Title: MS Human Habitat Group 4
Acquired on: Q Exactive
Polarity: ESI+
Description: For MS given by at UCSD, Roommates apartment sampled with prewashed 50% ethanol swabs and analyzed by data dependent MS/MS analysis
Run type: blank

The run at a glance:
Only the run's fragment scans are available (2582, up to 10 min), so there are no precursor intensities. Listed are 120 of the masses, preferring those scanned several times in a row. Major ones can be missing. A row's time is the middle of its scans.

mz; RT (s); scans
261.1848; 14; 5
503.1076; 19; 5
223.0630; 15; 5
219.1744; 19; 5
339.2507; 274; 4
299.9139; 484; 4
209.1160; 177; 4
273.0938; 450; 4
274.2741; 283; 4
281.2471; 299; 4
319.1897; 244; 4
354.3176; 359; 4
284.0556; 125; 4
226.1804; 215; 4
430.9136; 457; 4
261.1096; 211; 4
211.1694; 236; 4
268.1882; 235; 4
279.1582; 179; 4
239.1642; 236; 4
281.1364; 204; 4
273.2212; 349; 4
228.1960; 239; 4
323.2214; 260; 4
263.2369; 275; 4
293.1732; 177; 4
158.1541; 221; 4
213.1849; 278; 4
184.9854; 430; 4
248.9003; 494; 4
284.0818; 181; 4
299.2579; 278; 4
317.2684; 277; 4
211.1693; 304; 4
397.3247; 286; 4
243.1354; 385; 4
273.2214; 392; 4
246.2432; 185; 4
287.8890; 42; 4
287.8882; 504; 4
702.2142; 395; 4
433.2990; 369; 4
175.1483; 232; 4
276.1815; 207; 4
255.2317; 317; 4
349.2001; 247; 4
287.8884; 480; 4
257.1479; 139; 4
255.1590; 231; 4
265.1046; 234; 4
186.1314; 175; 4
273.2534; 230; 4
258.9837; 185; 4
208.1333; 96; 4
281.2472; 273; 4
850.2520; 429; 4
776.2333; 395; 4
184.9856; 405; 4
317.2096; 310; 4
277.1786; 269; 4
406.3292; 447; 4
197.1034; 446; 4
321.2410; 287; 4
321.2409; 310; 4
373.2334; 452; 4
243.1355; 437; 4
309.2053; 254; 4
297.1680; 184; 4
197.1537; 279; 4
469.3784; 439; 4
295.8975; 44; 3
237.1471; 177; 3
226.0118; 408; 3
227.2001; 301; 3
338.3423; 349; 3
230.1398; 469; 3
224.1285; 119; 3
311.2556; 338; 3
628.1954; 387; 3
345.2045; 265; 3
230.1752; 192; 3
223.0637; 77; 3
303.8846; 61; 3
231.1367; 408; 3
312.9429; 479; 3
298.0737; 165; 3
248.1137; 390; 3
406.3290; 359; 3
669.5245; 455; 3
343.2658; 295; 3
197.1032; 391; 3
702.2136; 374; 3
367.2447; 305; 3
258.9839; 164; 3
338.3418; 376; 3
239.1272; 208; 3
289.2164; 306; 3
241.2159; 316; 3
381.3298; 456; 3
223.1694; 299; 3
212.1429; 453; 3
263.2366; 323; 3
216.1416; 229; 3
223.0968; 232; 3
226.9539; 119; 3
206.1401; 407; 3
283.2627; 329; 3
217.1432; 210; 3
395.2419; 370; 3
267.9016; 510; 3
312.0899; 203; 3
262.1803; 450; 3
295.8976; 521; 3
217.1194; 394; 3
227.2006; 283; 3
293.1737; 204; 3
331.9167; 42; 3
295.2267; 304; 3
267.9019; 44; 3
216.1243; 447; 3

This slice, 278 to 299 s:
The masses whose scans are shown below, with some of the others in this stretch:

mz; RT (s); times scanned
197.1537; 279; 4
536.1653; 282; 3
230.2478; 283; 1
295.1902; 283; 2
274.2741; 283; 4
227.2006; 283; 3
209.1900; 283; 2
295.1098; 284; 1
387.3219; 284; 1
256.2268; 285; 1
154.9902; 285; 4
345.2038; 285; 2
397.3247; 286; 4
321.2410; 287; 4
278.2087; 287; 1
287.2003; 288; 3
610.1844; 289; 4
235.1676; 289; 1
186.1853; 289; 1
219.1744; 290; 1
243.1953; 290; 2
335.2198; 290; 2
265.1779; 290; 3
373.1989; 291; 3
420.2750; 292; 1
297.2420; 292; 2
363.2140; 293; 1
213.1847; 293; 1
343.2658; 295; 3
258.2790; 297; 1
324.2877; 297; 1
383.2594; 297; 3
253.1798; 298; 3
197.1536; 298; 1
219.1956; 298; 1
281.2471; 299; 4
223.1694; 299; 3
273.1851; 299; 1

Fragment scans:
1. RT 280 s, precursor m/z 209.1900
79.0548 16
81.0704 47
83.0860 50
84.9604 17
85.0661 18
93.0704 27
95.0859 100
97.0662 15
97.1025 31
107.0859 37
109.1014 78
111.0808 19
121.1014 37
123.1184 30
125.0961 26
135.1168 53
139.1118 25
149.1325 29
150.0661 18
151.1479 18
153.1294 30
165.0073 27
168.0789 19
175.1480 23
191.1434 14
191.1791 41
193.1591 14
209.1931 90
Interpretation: The ion is C14H25O+.
Annotated peaks: 79.0548 C6H7+ | 81.0704 C6H9+ | 83.0860 C6H11+ | 93.0704 C7H9+ | 95.0859 C7H11+ | 107.0859 C8H11+ | 109.1014 C8H13+ | 111.0808 C7H11O+ (C7H14 lost) | 121.1014 C9H13+ (C5H12O lost) | 125.0961 C8H13O+ (C6H12 lost) | 135.1168 C10H15+ (C4H10O lost) | 139.1118 C9H15O+ (C5H10 lost) | 149.1325 C11H17+ (C3H8O lost) | 151.1479 C11H19+ (C3H6O lost) | 175.1480 C13H19+ | 191.1791 C14H23+ (H2O lost) | 193.1591 C13H21O+ (CH4 lost)

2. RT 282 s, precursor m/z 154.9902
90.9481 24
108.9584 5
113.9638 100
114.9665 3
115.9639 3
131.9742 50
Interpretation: Reads as inorganic or metal-containing ion.

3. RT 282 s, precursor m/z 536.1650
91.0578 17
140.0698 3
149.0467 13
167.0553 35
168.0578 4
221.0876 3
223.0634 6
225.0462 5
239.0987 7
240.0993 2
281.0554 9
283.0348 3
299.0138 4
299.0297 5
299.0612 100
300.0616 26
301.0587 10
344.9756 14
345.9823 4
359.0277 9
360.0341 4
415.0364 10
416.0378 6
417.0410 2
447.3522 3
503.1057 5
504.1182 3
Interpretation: Reads as siloxane background ion.

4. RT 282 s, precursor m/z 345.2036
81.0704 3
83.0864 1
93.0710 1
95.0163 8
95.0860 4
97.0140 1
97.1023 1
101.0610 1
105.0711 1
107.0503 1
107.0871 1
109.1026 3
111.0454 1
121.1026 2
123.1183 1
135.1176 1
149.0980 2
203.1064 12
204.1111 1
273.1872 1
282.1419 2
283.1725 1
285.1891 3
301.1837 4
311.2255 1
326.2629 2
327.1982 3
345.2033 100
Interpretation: Ion formula probably C19H30NaO4+.

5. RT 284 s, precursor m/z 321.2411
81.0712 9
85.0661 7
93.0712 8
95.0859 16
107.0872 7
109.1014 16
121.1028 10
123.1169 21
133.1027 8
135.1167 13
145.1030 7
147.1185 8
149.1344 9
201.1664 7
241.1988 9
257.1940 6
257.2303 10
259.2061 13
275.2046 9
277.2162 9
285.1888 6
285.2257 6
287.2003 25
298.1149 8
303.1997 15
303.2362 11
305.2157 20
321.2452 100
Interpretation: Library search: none. Formula: undetermined. Small ions: 135.1167 C10H15+, 123.1169 C9H15+, 109.1014 C8H13+, 95.0859 C7H11+.

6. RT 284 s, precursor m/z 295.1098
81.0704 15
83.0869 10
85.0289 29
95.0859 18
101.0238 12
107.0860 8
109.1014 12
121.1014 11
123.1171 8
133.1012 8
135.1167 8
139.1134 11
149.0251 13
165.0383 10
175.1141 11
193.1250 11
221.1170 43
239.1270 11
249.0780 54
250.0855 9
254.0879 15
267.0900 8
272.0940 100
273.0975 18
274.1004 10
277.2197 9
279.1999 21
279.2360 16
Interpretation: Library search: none. Formula: undetermined. Small ions: 135.1167 C10H15+, 133.1012 C10H13+, 123.1171 C9H15+, 121.1014 C9H13+, 109.1014 C8H13+, 107.0860 C8H11+, 101.0238 C4H5O3+, 95.0859 C7H11+, 85.0289 C4H5O2+, 81.0704 C6H9+.

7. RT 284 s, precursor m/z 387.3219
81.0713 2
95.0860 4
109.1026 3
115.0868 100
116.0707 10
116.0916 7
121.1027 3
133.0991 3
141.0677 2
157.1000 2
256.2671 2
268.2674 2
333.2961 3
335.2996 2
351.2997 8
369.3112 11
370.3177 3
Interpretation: Tentatively 3-hydroxyhexadecanoyl ornithine, CCCCCCCCCCCCCC(O)CC(=O)NC(CCCN)C(=O)O or a related isomer (C21H42N2O4, [M+H]+). Class: Carboxylic acids and derivatives.
Annotated peaks: 95.0860 C7H11+ | 115.0868 C5H11N2O+ | 116.0707 C5H10NO2+ | 351.2997 C21H39N2O2+ (2 H2O lost) | 369.3112 C21H41N2O3+ (H2O lost)

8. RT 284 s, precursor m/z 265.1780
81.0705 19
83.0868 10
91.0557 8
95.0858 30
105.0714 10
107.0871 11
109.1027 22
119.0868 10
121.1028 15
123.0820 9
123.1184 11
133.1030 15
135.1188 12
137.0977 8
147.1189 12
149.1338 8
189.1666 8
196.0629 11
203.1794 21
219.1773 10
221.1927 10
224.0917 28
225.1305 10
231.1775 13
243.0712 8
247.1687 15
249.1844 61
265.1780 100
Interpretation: The ion is C14H26NaO3+. This ion alone may not settle the call.

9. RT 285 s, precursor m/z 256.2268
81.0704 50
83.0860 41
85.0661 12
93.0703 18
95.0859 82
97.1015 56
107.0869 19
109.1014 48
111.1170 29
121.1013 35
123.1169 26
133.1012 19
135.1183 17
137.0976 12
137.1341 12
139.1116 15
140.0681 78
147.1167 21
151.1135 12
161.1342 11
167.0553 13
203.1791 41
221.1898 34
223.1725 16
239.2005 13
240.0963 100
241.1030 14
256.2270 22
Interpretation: C15H30NO2+; most likely C15H26O2 as [M+NH4]+. No structure assigned.
Annotated peaks: 81.0704 C6H9+ | 83.0860 C6H11+ | 93.0703 C7H9+ | 95.0859 C7H11+ | 97.1015 C7H13+ | 109.1014 C8H13+ | 111.1170 C8H15+ | 121.1013 C9H13+ | 123.1169 C9H15+ | 133.1012 C10H13+ | 139.1116 C9H15O+ | 203.1791 C15H23+ (2 H2O + NH3 lost) | 221.1898 C15H25O+ (H2O + NH3 lost) | 239.2005 C15H27O2+ (NH3 lost) | 256.2270 C15H30NO2+ precursor

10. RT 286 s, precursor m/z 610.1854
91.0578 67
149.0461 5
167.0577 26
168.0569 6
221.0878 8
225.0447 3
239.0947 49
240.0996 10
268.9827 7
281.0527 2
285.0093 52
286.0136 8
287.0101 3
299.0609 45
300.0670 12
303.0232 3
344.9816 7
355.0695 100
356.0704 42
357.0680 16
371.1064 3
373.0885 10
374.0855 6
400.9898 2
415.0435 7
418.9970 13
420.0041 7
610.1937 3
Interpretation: Reads as siloxane background ion.

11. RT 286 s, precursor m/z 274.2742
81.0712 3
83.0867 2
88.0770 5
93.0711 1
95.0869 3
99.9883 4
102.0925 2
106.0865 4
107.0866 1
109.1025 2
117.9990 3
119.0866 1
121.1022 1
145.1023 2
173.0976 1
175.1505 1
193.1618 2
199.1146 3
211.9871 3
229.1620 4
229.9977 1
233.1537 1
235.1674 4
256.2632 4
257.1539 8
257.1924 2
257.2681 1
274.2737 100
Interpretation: Ion formula probably C16H36NO2+.

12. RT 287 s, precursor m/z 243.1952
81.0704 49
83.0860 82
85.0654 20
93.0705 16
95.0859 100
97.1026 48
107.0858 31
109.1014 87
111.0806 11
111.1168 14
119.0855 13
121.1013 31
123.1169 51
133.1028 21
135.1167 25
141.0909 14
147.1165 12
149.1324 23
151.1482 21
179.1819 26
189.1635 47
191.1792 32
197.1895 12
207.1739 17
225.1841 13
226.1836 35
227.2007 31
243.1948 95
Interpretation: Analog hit: Brassylic acid | O=C(O)CCCCCCCCCCCC(=O)O | [M+H-H2O]+ | delta +16.0313 | +CH4. (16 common, 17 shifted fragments) Ion formula C14H27O3+. Treat the relationship as a lead only.
Annotated peaks: 81.0704 C6H9+ | 83.0860 C6H11+ | 85.0654 C5H9O+ | 93.0705 C7H9+ | 95.0859 C7H11+ | 107.0858 C8H11+ | 109.1014 C8H13+ | 111.0806 C7H11O+ | 111.1168 C8H15+ | 119.0855 C9H11+ | 121.1013 C9H13+ | 123.1169 C9H15+ | 147.1165 C11H15+ | 149.1324 C11H17+ | 151.1482 C11H19+ (C3H8O3 lost) | 189.1635 C14H21+ (3 H2O lost) | 197.1895 C13H25O+ (CH2O2 lost) | 207.1739 C14H23O+ (2 H2O lost) | 225.1841 C14H25O2+ (H2O lost) | 243.1948 C14H27O3+ precursor

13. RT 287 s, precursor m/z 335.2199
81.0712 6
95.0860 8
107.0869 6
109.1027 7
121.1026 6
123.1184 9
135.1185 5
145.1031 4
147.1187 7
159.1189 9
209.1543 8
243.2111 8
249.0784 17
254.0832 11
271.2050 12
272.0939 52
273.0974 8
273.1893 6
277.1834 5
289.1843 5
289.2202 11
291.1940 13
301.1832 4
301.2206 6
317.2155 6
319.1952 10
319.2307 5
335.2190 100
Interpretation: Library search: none. Formula: undetermined. Losses from the precursor: CH2O2 + H2O to 271.2050. Small ions: 95.0860 C7H11+.

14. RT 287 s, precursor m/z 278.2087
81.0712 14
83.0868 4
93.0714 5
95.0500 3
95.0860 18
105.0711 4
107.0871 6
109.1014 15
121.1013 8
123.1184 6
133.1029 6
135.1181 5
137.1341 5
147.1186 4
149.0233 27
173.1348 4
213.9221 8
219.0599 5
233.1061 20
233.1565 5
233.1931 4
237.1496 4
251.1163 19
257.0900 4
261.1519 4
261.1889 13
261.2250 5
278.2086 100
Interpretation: The ion is C15H29NNaO2+. This ion alone may not settle the call.

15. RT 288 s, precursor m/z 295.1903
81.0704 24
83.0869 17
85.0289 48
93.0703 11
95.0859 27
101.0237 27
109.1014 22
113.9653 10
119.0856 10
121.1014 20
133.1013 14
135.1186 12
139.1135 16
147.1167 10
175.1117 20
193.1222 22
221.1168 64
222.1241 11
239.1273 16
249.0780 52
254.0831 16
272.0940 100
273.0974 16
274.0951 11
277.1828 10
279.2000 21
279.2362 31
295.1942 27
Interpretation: The ion is C17H27O4+.
Annotated peaks: 81.0704 C6H9+ | 85.0289 C4H5O2+ | 93.0703 C7H9+ | 95.0859 C7H11+ | 101.0237 C4H5O3+ | 109.1014 C8H13+ | 119.0856 C9H11+ | 121.1014 C9H13+ | 133.1013 C10H13+ | 147.1167 C11H15+ | 175.1117 C12H15O+ | 193.1222 C12H17O2+ | 221.1168 C13H17O3+ (C4H10O lost) | 239.1273 C13H19O4+ (C4H8 lost) | 295.1942 C17H27O4+ precursor

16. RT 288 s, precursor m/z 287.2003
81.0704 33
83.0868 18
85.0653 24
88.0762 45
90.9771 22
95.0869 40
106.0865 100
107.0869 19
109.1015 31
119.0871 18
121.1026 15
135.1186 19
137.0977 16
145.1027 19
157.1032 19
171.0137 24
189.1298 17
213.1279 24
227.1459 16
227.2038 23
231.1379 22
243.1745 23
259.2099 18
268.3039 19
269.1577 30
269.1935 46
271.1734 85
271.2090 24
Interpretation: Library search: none. Formula: undetermined. Losses from the precursor: C4H8 to 231.1379. Small ions: 109.1015 C8H13+, 85.0653 C5H9O+, 81.0704 C6H9+.

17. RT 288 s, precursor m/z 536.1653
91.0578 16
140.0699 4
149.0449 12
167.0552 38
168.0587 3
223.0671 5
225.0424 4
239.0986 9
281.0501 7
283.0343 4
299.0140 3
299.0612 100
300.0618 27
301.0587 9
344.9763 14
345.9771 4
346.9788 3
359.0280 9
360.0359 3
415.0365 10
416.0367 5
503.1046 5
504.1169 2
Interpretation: Reads as siloxane background ion.

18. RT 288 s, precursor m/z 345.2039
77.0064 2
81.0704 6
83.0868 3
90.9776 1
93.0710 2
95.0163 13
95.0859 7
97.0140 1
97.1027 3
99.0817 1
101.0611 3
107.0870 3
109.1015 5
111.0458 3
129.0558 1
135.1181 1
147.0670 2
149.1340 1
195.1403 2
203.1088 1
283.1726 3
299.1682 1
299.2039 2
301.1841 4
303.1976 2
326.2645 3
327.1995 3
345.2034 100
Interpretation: Ion formula probably C19H30NaO4+.

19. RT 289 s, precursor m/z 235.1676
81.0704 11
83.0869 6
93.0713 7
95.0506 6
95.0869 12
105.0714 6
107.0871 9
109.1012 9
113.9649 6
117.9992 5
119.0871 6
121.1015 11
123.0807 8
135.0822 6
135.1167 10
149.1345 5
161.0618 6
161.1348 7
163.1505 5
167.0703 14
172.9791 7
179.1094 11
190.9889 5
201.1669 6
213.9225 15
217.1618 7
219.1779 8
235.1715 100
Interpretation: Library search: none. Formula: undetermined. Small ions: 135.1167 C10H15+, 123.0807 C8H11O+, 121.1015 C9H13+, 109.1012 C8H13+, 81.0704 C6H9+.

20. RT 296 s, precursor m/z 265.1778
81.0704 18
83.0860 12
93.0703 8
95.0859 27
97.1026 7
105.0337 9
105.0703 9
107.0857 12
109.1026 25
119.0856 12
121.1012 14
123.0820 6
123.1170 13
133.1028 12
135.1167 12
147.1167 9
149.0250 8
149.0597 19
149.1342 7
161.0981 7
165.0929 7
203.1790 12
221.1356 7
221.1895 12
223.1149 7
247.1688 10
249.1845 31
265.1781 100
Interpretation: The ion is C14H26NaO3+. This ion alone may not settle the call.

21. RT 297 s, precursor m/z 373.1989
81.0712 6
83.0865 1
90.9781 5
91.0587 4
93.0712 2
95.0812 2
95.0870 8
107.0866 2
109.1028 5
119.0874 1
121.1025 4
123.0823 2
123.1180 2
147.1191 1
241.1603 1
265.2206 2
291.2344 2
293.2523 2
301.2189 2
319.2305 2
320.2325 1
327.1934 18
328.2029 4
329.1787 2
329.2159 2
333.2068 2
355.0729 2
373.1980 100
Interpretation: The ion is C20H30NaO5+.

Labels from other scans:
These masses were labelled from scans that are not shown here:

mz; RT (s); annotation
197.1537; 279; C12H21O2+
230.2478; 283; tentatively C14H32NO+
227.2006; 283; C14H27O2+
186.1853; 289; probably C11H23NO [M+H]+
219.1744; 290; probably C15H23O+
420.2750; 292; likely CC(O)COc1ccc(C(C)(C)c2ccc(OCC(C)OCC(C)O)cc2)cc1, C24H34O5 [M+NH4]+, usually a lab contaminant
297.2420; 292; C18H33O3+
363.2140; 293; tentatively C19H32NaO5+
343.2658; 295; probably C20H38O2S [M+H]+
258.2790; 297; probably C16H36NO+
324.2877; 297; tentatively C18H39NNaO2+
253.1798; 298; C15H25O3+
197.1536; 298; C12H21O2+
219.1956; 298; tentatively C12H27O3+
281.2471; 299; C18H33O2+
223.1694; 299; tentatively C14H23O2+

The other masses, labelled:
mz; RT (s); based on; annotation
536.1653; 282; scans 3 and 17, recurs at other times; probably a siloxane background ion (perhaps background, or a peak's tail)
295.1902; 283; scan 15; C17H27O4+
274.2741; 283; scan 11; tentatively C16H36NO2+
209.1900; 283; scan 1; C14H25O+
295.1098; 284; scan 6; unlabelled
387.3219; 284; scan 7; tentatively 3-hydroxyhexadecanoyl ornithine or an isomer, C21H42N2O4 [M+H]+
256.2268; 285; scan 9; probably C15H26O2 [M+NH4]+
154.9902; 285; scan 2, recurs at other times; probably an inorganic or metal-containing ion (perhaps background, or a peak's tail)
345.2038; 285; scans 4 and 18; tentatively C19H30NaO4+
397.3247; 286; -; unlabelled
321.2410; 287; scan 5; unlabelled
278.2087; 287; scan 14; probably C15H29NNaO2+
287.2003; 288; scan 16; unlabelled
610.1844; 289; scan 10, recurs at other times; probably a siloxane background ion (perhaps background, or a peak's tail)
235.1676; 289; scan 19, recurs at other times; unlabelled (perhaps background, or a peak's tail)
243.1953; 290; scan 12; C14H27O3+
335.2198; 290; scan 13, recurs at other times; unlabelled (perhaps background, or a peak's tail)
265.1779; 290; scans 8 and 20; probably C14H26NaO3+
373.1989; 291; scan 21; probably C20H30NaO5+
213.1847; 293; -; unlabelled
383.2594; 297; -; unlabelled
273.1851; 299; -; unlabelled